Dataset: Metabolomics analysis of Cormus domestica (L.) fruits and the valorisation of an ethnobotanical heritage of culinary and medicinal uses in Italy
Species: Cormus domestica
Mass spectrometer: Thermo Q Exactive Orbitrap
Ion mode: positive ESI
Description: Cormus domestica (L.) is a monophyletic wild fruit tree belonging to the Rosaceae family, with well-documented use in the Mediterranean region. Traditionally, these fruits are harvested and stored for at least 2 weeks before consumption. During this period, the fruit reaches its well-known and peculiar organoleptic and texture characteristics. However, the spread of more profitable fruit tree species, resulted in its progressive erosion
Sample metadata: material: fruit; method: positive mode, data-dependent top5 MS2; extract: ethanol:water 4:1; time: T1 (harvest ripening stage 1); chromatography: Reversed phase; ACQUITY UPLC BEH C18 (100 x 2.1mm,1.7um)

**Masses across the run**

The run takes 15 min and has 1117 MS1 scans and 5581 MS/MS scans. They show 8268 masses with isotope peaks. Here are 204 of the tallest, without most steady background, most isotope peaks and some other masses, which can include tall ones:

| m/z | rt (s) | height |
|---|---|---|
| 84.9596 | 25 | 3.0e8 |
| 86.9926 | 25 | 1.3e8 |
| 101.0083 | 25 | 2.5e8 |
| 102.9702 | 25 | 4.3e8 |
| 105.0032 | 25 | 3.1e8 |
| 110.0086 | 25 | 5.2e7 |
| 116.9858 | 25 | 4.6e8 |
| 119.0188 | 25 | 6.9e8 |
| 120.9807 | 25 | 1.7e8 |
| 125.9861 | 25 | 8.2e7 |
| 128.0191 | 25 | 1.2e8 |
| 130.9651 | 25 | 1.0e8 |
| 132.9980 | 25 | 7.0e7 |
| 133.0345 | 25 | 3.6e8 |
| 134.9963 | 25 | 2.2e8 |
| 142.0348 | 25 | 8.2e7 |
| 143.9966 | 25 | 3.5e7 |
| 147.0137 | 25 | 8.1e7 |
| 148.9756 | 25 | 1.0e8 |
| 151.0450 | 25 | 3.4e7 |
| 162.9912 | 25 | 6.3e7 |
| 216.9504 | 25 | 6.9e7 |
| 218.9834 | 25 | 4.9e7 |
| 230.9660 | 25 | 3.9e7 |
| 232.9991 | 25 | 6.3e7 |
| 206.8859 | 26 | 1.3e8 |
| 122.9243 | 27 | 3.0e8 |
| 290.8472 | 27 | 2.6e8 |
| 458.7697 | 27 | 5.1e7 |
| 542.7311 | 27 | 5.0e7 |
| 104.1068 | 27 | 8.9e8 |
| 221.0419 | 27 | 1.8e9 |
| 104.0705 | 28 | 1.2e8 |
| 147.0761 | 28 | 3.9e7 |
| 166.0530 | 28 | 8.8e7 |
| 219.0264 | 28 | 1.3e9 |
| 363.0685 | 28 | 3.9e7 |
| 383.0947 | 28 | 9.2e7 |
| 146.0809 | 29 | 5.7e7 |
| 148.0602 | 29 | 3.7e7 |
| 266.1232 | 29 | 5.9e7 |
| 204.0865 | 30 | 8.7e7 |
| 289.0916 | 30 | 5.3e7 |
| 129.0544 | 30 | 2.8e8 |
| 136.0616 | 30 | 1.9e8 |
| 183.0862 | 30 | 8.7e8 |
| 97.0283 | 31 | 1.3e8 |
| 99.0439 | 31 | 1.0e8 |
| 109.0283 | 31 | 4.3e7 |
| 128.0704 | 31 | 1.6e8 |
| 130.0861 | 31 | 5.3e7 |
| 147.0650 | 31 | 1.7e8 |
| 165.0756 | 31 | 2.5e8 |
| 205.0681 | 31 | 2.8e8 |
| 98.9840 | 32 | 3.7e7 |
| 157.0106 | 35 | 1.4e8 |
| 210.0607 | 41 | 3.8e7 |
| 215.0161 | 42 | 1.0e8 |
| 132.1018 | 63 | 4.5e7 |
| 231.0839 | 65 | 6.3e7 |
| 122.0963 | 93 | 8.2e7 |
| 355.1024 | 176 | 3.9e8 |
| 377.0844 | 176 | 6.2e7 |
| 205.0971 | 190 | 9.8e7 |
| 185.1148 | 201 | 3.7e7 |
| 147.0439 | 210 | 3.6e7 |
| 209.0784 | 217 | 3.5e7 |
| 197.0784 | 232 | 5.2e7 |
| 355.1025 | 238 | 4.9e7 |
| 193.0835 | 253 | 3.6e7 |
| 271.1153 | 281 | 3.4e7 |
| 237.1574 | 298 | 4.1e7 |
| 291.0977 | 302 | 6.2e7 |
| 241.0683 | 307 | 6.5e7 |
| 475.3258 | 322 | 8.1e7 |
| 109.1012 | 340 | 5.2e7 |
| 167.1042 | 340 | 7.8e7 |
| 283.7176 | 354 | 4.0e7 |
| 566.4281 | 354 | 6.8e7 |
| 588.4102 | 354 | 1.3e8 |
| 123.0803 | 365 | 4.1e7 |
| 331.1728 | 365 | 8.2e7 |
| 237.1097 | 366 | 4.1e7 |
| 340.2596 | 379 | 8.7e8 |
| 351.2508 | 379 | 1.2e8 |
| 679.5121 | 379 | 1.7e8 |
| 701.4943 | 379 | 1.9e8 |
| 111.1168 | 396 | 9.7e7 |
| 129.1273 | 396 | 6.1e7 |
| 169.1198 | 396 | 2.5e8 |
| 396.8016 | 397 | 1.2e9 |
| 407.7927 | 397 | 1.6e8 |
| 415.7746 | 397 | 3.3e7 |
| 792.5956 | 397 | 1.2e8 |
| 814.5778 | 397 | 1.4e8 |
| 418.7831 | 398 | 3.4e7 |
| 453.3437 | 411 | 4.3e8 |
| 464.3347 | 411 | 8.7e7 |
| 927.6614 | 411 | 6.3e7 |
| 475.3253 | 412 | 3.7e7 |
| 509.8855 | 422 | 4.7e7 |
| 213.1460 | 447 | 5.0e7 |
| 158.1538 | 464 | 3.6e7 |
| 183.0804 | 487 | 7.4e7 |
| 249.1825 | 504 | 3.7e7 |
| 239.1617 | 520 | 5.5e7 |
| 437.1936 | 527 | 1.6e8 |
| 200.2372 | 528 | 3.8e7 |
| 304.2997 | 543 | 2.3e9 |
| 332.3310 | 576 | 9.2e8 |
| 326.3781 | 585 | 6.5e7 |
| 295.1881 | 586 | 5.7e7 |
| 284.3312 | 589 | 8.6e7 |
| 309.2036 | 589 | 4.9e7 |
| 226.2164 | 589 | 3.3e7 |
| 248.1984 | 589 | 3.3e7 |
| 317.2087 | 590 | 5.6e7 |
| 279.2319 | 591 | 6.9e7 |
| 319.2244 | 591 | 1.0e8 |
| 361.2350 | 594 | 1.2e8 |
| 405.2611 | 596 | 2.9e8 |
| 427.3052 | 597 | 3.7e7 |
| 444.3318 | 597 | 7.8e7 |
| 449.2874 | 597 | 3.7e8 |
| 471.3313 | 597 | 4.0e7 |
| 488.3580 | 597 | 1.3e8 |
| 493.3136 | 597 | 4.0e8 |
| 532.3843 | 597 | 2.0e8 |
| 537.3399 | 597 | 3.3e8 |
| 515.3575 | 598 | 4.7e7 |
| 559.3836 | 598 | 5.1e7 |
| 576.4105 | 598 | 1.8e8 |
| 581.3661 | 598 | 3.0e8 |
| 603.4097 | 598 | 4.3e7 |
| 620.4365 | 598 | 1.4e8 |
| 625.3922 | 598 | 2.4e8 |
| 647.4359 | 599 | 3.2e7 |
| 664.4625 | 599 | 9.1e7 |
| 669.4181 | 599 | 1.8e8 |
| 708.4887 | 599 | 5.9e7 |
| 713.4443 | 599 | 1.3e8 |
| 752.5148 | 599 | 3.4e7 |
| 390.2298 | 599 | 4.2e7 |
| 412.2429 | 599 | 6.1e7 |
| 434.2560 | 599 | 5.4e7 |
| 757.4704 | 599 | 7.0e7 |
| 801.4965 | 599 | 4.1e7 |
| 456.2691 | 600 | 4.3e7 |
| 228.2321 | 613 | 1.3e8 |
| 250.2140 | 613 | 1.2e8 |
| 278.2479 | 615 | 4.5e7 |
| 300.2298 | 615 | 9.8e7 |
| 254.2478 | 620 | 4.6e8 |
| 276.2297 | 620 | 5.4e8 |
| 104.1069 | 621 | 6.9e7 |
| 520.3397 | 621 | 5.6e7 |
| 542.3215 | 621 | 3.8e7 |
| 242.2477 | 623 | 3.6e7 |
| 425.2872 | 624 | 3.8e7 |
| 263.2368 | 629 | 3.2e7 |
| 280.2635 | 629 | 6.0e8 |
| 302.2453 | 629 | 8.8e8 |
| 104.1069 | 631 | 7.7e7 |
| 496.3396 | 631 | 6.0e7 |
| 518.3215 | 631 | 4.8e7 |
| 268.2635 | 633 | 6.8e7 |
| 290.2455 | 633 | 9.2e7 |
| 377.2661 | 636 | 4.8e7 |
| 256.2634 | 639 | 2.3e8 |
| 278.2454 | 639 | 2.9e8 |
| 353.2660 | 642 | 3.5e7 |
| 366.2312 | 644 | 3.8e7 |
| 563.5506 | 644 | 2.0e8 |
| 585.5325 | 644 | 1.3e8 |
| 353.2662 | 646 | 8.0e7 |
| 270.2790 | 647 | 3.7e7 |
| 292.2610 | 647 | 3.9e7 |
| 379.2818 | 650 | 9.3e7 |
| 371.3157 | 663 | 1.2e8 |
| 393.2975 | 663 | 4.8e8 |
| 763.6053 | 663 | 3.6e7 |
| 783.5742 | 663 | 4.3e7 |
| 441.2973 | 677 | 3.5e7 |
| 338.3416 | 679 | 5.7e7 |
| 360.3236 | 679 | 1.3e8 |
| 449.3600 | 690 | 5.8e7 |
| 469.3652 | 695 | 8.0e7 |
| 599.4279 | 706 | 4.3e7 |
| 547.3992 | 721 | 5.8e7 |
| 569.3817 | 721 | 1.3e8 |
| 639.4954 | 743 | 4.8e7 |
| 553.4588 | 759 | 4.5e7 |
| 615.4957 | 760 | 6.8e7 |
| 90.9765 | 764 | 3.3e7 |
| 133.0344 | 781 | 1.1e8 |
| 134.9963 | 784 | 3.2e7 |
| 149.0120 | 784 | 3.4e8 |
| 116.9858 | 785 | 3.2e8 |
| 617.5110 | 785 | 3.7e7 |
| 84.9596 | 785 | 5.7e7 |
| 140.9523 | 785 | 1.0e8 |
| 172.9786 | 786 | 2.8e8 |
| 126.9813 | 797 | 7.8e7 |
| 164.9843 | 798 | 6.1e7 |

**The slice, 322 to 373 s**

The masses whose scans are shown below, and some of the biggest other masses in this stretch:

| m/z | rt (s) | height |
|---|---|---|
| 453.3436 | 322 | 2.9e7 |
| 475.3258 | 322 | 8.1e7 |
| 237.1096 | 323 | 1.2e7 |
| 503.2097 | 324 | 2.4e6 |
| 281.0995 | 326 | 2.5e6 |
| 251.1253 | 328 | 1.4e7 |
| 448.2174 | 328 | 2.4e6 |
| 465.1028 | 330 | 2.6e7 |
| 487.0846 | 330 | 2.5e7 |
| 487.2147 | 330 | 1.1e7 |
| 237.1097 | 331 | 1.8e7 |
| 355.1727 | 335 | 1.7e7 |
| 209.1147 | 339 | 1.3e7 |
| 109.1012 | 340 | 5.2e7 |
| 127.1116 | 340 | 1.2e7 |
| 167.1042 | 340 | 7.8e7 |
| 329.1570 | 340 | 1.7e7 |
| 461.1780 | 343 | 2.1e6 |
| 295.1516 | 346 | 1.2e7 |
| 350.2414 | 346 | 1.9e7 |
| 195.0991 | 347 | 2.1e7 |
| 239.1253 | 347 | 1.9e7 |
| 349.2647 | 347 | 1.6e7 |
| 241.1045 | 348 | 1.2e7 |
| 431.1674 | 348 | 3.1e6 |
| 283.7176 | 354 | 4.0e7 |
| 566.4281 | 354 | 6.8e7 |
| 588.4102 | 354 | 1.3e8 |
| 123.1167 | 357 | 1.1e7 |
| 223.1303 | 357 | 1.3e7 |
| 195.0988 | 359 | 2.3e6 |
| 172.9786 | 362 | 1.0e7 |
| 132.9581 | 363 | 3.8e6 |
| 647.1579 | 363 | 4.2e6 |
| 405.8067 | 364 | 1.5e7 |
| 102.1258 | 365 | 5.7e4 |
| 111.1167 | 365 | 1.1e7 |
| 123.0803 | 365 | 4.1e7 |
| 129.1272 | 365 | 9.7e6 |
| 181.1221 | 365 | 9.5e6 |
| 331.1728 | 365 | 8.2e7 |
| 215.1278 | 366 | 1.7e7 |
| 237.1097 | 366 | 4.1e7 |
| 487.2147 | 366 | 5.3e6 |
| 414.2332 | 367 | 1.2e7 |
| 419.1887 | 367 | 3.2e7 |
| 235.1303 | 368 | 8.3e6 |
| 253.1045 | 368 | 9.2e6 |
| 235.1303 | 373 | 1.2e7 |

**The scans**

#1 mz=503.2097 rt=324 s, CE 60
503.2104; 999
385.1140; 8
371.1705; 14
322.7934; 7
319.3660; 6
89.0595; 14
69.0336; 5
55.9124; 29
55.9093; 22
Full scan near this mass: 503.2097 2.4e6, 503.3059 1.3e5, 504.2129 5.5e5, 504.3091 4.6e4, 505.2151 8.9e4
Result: Low-mass fragments fit 89.0595 C4H9O2+, 69.0336 C4H5O+. Often a marker: 89.0595 (polyethylene glycol unit); isomers are possible.

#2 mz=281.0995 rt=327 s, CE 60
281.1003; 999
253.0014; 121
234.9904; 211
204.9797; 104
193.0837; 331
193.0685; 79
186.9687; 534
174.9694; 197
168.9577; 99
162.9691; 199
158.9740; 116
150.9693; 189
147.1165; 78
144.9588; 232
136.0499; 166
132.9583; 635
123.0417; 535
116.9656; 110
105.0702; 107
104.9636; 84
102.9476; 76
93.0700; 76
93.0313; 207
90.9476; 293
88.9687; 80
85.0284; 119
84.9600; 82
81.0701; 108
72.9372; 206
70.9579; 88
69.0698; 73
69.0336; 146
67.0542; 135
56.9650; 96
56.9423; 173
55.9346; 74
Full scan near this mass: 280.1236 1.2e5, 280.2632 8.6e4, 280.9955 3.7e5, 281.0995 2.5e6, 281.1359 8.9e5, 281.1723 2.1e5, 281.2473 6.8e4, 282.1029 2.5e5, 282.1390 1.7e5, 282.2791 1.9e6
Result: Likely formula C12H18O6 ([M+Na]+, ion C12H18NaO6+).

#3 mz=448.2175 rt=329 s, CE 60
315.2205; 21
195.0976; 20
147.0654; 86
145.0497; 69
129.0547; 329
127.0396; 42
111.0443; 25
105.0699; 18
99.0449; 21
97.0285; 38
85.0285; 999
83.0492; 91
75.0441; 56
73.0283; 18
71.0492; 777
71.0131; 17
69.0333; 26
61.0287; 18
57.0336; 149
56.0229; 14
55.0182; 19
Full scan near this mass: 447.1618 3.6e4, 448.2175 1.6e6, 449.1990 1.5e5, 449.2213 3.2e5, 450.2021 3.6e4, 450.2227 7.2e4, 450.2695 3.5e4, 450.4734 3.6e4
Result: [M+NH4]+ of C20H30O10; a weak lead is CC1OC(OC2C(O)C(CO)OC(OCCc3ccccc3)C2O)C(O)C(O)C1O or something close to it. Likely class: Organooxygen compounds.
Annotated peaks:
  57.0336 C3H5O+
  71.0492 C4H7O+
  75.0441 C3H7O2+
  83.0492 C5H7O+
  85.0285 C4H5O2+
  127.0396 C6H7O3+
  129.0547 C6H9O3+
  145.0497 C6H9O4+
  147.0654 C6H11O4+

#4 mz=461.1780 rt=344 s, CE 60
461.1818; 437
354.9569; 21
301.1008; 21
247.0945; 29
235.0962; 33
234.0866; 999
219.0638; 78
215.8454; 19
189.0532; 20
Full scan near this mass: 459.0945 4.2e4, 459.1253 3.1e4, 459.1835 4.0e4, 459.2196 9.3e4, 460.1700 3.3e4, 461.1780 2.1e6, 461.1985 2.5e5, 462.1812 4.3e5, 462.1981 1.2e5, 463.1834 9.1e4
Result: Tentatively COc1cc(C(O)C(CO)Oc2c(OC)cc(CCCO)cc2OC)cc(OC)c1O (C22H30O9, [M+Na]+).
Possible structures for C22H30O9 [M+Na]+ (probability):
  COc1cc(C(O)C(CO)Oc2c(OC)cc(CCCO)cc2OC)cc(OC)c1O, p=0.51
  something else, p=0.49
Annotated peaks:
  219.0638 C10H12NaO4+
  234.0866 C11H15NaO4+•
  461.1818 C22H30NaO9+ precursor

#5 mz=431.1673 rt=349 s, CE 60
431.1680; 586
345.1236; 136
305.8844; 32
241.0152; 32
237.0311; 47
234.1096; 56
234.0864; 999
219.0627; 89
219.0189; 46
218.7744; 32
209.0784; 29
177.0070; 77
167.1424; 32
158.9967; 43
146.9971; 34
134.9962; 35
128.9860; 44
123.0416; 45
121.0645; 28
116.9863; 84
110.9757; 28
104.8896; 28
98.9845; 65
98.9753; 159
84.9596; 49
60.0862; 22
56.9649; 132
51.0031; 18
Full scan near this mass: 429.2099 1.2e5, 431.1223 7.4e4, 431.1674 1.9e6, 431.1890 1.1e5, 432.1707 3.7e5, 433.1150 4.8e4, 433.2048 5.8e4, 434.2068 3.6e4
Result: Ion formula probably C21H28NaO8+.
Annotated peaks:
  123.0416 C5H8NaO2+
  219.0627 C10H12NaO4+
  234.0864 C11H15NaO4+•
  431.1680 C21H28NaO8+ precursor

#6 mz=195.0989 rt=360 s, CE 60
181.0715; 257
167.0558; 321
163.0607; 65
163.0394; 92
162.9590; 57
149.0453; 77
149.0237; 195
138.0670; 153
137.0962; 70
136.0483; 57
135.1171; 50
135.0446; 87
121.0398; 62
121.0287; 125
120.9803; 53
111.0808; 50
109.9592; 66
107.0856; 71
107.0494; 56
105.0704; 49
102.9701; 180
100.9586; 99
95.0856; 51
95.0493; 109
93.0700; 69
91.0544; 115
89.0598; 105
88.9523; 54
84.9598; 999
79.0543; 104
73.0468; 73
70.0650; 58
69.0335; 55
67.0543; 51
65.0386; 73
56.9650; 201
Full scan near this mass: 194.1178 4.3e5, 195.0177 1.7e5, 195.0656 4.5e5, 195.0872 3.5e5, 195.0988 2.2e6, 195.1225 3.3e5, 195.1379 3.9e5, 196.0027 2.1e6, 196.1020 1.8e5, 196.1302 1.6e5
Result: Ion formula C9H16NaO3+; adduct and structure open. This ion alone may not settle the call. Some main peaks are unassigned, so the spectrum may be mixed.

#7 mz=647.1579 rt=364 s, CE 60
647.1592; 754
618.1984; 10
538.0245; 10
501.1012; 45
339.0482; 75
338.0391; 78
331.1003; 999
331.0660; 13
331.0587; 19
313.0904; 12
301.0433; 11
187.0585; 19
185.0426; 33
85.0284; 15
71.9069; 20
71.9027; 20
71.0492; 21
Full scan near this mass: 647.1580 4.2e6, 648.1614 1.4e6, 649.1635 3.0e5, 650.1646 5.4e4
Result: Likely isorhamnetin-3-O-rutinoside, COc1cc(-c2oc3cc(O)cc(O)c3c(=O)c2OC2OC(COC3OC(C)C(O)C(O)C3O)C(O)C(O)C2O)ccc1O or a close isomer (C28H32O16, [M+Na]+). Likely class: Flavonoids.
Annotated peaks:
  331.1003 C12H20NaO9+
  339.0482 C16H12NaO7+
  501.1012 C22H22NaO12+
  647.1592 C28H32NaO16+ precursor

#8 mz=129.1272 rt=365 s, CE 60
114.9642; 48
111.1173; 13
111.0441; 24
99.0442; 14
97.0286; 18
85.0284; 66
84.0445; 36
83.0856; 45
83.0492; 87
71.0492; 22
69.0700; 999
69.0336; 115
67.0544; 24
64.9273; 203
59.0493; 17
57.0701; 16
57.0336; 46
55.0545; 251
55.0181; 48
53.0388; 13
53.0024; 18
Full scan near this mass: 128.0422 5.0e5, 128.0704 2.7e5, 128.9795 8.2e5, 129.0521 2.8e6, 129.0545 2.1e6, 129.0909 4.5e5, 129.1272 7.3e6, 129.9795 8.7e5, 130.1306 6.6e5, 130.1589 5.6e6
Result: Likely formula C8H16O ([M+H]+, ion C8H17O+).
Annotated peaks:
  55.0545 C4H7+ (loss of C4H10O)
  57.0336 C3H5O+ (loss of C5H12)
  69.0700 C5H9+ (loss of C3H8O)
  83.0856 C6H11+ (loss of C2H6O)

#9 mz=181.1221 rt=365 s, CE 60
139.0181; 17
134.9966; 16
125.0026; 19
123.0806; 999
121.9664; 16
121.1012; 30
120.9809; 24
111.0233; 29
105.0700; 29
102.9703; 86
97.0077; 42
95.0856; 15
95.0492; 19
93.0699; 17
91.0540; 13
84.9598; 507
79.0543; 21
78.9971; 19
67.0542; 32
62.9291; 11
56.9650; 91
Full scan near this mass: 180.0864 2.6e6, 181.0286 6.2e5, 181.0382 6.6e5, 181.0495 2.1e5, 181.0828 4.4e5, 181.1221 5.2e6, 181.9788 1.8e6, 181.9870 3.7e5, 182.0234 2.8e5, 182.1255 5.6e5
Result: Ion formula probably C11H17O2+.
Possible structures for C11H16O2 [M+H]+ (probability):
  3-methyl-2-(3-oxobutyl)cyclohex-2-en-1-one, CC(=O)CCC1=C(C)CCCC1=O, p=0.15
  3-methyl-2-(4-oxopentyl)cyclopent-2-en-1-one, CC(=O)CCCC1=C(C)CCC1=O, p=0.03
  something else, p=0.82
Annotated peaks:
  123.0806 C8H11O+ (loss of C3H6O)

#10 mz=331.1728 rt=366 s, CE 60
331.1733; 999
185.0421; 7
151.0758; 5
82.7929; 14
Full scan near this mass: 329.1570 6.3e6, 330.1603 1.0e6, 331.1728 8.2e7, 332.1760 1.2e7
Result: Ion formula C14H28NaO7+; adduct and structure open. A better scan would help confirm this.

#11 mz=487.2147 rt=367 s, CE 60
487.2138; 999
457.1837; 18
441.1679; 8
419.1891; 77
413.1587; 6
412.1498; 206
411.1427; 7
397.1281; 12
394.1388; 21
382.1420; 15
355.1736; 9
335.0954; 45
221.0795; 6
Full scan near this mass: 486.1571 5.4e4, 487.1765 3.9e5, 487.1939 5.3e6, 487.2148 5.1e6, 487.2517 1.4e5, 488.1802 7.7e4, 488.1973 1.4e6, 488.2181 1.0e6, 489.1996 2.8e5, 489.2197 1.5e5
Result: Likely formula C21H36O11 ([M+Na]+, ion C21H36NaO11+). The spectrum may be mixed.

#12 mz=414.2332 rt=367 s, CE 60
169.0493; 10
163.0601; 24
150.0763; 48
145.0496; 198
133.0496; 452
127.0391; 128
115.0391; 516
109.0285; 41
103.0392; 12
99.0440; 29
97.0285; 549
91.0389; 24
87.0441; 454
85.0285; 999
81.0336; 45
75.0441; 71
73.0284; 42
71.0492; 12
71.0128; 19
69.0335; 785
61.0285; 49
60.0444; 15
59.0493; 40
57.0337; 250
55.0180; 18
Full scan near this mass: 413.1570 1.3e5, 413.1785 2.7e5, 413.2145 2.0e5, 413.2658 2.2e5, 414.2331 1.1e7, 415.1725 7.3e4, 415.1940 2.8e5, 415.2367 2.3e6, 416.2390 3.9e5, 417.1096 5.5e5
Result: [M+NH4]+ of C17H32O10; a weak lead is hexyl 6-O-pentopyranosylhexopyranoside, CCCCCCOC1OC(COC2OCC(O)C(O)C2O)C(O)C(O)C1O or something close to it. Likely class: Fatty Acyls.
Annotated peaks:
  57.0337 C3H5O+
  59.0493 C3H7O+
  61.0285 C2H5O2+
  69.0335 C4H5O+
  73.0284 C3H5O2+
  75.0441 C3H7O2+
  81.0336 C5H5O+
  85.0285 C4H5O2+
  87.0441 C4H7O2+
  97.0285 C5H5O2+
  109.0285 C6H5O2+
  115.0391 C5H7O3+
  127.0391 C6H7O3+
  133.0496 C5H9O4+
  145.0496 C6H9O4+
  150.0763 C5H12NO4+

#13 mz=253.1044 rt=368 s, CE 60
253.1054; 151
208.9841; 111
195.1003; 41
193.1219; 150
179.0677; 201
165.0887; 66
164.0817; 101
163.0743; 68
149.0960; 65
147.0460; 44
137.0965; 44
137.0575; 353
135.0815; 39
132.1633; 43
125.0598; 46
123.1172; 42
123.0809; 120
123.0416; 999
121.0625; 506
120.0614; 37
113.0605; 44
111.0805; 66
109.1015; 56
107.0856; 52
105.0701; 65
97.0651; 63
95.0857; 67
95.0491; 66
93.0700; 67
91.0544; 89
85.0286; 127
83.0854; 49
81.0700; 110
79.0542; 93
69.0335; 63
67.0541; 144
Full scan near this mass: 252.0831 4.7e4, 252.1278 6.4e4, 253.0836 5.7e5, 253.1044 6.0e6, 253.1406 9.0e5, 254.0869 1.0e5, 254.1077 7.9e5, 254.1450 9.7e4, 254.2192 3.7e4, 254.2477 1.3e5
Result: Likely formula C11H18O5 ([M+Na]+, ion C11H18NaO5+).
Annotated peaks:
  67.0541 C5H7+
  69.0335 C4H5O+
  79.0542 C6H7+
  81.0700 C6H9+
  83.0854 C6H11+
  85.0286 C4H5O2+
  91.0544 C7H7+
  93.0700 C7H9+
  95.0491 C6H7O+
  95.0857 C7H11+
  97.0651 C6H9O+
  105.0701 C8H9+
  107.0856 C8H11+
  109.1015 C8H13+
  111.0805 C7H11O+
  113.0605 C6H9O2+
  121.0625 C6H10NaO+
  123.0416 C5H8NaO2+
  123.0809 C8H11O+
  123.1172 C9H15+
  125.0598 C7H9O2+
  137.0575 C6H10NaO2+
  137.0965 C9H13O+
  149.0960 C10H13O+
  165.0887 C8H14NaO2+ (loss of C3H4O3)
  179.0677 C8H12NaO3+ (loss of C3H6O2)
  195.1003 C9H16NaO3+ (loss of C2H2O2)
  253.1054 C11H18NaO5+ precursor

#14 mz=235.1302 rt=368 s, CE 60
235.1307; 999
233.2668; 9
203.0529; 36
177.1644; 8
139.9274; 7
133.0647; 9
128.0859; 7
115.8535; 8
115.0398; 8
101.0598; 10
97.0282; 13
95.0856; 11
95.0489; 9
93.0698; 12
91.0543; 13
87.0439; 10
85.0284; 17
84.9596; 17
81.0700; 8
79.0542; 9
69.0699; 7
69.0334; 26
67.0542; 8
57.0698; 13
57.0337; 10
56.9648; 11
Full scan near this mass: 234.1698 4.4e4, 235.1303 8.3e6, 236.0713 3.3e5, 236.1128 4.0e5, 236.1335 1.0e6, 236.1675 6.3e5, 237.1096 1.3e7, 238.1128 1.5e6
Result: Ion formula C12H20NaO3+; adduct and structure open.
Annotated peaks:
  57.0337 C3H5O+
  57.0698 C4H9+
  67.0542 C5H7+
  69.0334 C4H5O+
  69.0699 C5H9+
  79.0542 C6H7+
  81.0700 C6H9+
  85.0284 C4H5O2+
  87.0439 C4H7O2+
  91.0543 C7H7+
  93.0698 C7H9+
  95.0489 C6H7O+
  95.0856 C7H11+
  97.0282 C5H5O2+
  101.0598 C5H9O2+
  115.0398 C5H7O3+
  133.0647 C9H9O+
  235.1307 C12H20NaO3+ precursor

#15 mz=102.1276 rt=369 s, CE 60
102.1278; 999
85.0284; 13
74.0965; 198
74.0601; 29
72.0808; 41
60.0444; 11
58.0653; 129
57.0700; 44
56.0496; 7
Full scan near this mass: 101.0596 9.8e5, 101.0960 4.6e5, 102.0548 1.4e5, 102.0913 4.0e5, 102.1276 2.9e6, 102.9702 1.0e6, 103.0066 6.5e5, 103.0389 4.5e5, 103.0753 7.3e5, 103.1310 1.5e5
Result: Tentatively Triethylamine, CCN(CC)CC (C6H15N, [M+H]+). Likely class: Organonitrogen compounds.
Possible structures for C6H15N [M+H]+ (probability):
  Triethylamine, CCN(CC)CC, p=0.62
  something else, p=0.38
Annotated peaks:
  57.0700 C4H9+ (loss of C2H7N)
  58.0653 C3H8N+ (loss of C3H8)
  72.0808 C4H10N+ (loss of C2H6)
  74.0965 C4H12N+ (loss of C2H4)
  102.1278 C6H16N+ precursor

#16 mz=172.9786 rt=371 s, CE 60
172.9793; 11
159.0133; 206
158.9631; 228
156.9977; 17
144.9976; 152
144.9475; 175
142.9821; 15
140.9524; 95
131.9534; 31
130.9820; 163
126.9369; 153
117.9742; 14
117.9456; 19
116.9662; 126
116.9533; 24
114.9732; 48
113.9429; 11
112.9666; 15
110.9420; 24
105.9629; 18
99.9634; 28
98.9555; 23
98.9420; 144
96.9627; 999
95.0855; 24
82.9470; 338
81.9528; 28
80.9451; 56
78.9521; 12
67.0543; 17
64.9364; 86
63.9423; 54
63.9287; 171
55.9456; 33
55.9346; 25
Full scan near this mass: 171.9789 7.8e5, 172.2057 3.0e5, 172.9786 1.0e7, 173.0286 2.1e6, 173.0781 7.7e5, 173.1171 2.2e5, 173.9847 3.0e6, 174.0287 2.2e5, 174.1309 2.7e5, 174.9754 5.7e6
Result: Likely inorganic or metal-containing ion.

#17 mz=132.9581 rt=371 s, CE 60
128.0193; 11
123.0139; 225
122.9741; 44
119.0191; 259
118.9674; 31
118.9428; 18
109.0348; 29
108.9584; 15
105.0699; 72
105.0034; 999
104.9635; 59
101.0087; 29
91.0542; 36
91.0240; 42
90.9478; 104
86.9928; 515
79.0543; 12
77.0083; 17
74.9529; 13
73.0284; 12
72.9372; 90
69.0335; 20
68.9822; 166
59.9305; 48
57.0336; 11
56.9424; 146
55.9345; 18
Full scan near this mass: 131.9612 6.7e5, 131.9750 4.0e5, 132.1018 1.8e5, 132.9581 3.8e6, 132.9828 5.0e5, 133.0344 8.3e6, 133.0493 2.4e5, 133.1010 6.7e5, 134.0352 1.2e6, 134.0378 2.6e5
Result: Unknown. The spectrum may be mixed.

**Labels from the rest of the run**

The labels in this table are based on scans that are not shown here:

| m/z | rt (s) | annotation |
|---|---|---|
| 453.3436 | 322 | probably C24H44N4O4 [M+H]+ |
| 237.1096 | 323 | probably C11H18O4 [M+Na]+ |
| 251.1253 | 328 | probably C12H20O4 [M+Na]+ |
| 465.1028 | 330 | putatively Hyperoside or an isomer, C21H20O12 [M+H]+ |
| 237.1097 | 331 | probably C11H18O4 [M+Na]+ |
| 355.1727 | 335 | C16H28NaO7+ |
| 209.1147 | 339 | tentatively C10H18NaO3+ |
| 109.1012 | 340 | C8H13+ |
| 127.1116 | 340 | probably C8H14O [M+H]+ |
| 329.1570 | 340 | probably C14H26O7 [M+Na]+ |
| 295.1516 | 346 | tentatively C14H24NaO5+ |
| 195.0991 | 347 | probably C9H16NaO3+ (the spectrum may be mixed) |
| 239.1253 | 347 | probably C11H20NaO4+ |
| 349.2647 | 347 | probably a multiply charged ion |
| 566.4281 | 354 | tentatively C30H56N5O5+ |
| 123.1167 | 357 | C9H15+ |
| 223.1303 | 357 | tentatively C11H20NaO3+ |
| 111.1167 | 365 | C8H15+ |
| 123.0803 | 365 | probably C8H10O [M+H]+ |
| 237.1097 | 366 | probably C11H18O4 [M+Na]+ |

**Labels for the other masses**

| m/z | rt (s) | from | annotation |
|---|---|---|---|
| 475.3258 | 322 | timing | probably [M+Na]+ of the molecule that gives 453.3436 (C24H44N4O4) |
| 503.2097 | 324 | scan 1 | unlabelled |
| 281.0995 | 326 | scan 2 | probably C12H18O6 [M+Na]+ |
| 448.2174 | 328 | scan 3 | tentatively CC1OC(OC2C(O)C(CO)OC(OCCc3ccccc3)C2O)C(O)C(O)C1O or an isomer, C20H30O10 [M+NH4]+ |
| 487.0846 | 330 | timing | probably [M+Na]+ of the molecule that gives 465.1028 (putatively Hyperoside or an isomer) |
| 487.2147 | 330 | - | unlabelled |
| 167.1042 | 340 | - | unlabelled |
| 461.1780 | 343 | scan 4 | tentatively COc1cc(C(O)C(CO)Oc2c(OC)cc(CCCO)cc2OC)cc(OC)c1O, C22H30O9 [M+Na]+ |
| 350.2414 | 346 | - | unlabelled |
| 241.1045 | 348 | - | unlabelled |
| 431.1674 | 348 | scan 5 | tentatively C21H28NaO8+ |
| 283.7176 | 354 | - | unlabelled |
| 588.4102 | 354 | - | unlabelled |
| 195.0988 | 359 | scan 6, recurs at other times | probably C9H16NaO3+ (the spectrum may be mixed) (perhaps background, or a peak's tail) |
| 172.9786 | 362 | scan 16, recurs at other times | probably an inorganic or metal-containing ion (perhaps background, or a peak's tail) |
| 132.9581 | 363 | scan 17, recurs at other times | unlabelled (perhaps background, or a peak's tail) |
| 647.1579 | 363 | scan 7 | likely isorhamnetin-3-O-rutinoside or an isomer, C28H32O16 [M+Na]+ |
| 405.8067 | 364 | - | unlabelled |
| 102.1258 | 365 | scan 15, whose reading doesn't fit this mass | unlabelled |
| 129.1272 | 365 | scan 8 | probably C8H16O [M+H]+ |
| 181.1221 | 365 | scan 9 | tentatively C11H17O2+ |
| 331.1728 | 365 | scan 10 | probably C14H28NaO7+ |
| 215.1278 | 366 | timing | probably [M+H]+ of the molecule that gives 237.1097 (C11H18O4) |
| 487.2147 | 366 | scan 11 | probably C21H36O11 [M+Na]+ (the spectrum may be mixed) |
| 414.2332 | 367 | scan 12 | tentatively hexyl 6-O-pentopyranosylhexopyranoside or an isomer, C17H32O10 [M+NH4]+ |
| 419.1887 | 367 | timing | probably [M+Na]+ of the molecule that gives 414.2332 (tentatively hexyl 6-O-pentopyranosylhexopyranoside or an isomer) |
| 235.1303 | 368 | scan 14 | C12H20NaO3+ |
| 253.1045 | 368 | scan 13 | probably C11H18O5 [M+Na]+ |
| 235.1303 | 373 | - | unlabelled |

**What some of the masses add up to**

- At 322 s, 2 masses probably come from one molecule, C24H44N4O4: 453.3436 [M+H]+ and 475.3258 [M+Na]+.
- At 330 s, 2 masses probably come from one molecule, putatively Hyperoside or an isomer (C21H20O12): 465.1028 [M+H]+ and 487.0846 [M+Na]+.
- At 366 s, 2 masses probably come from one molecule, C11H18O4: 237.1097 [M+Na]+ and 215.1278 [M+H]+.
- At 367 s, 2 masses probably come from one molecule, tentatively hexyl 6-O-pentopyranosylhexopyranoside or an isomer (C17H32O10): 414.2332 [M+NH4]+ and 419.1887 [M+Na]+.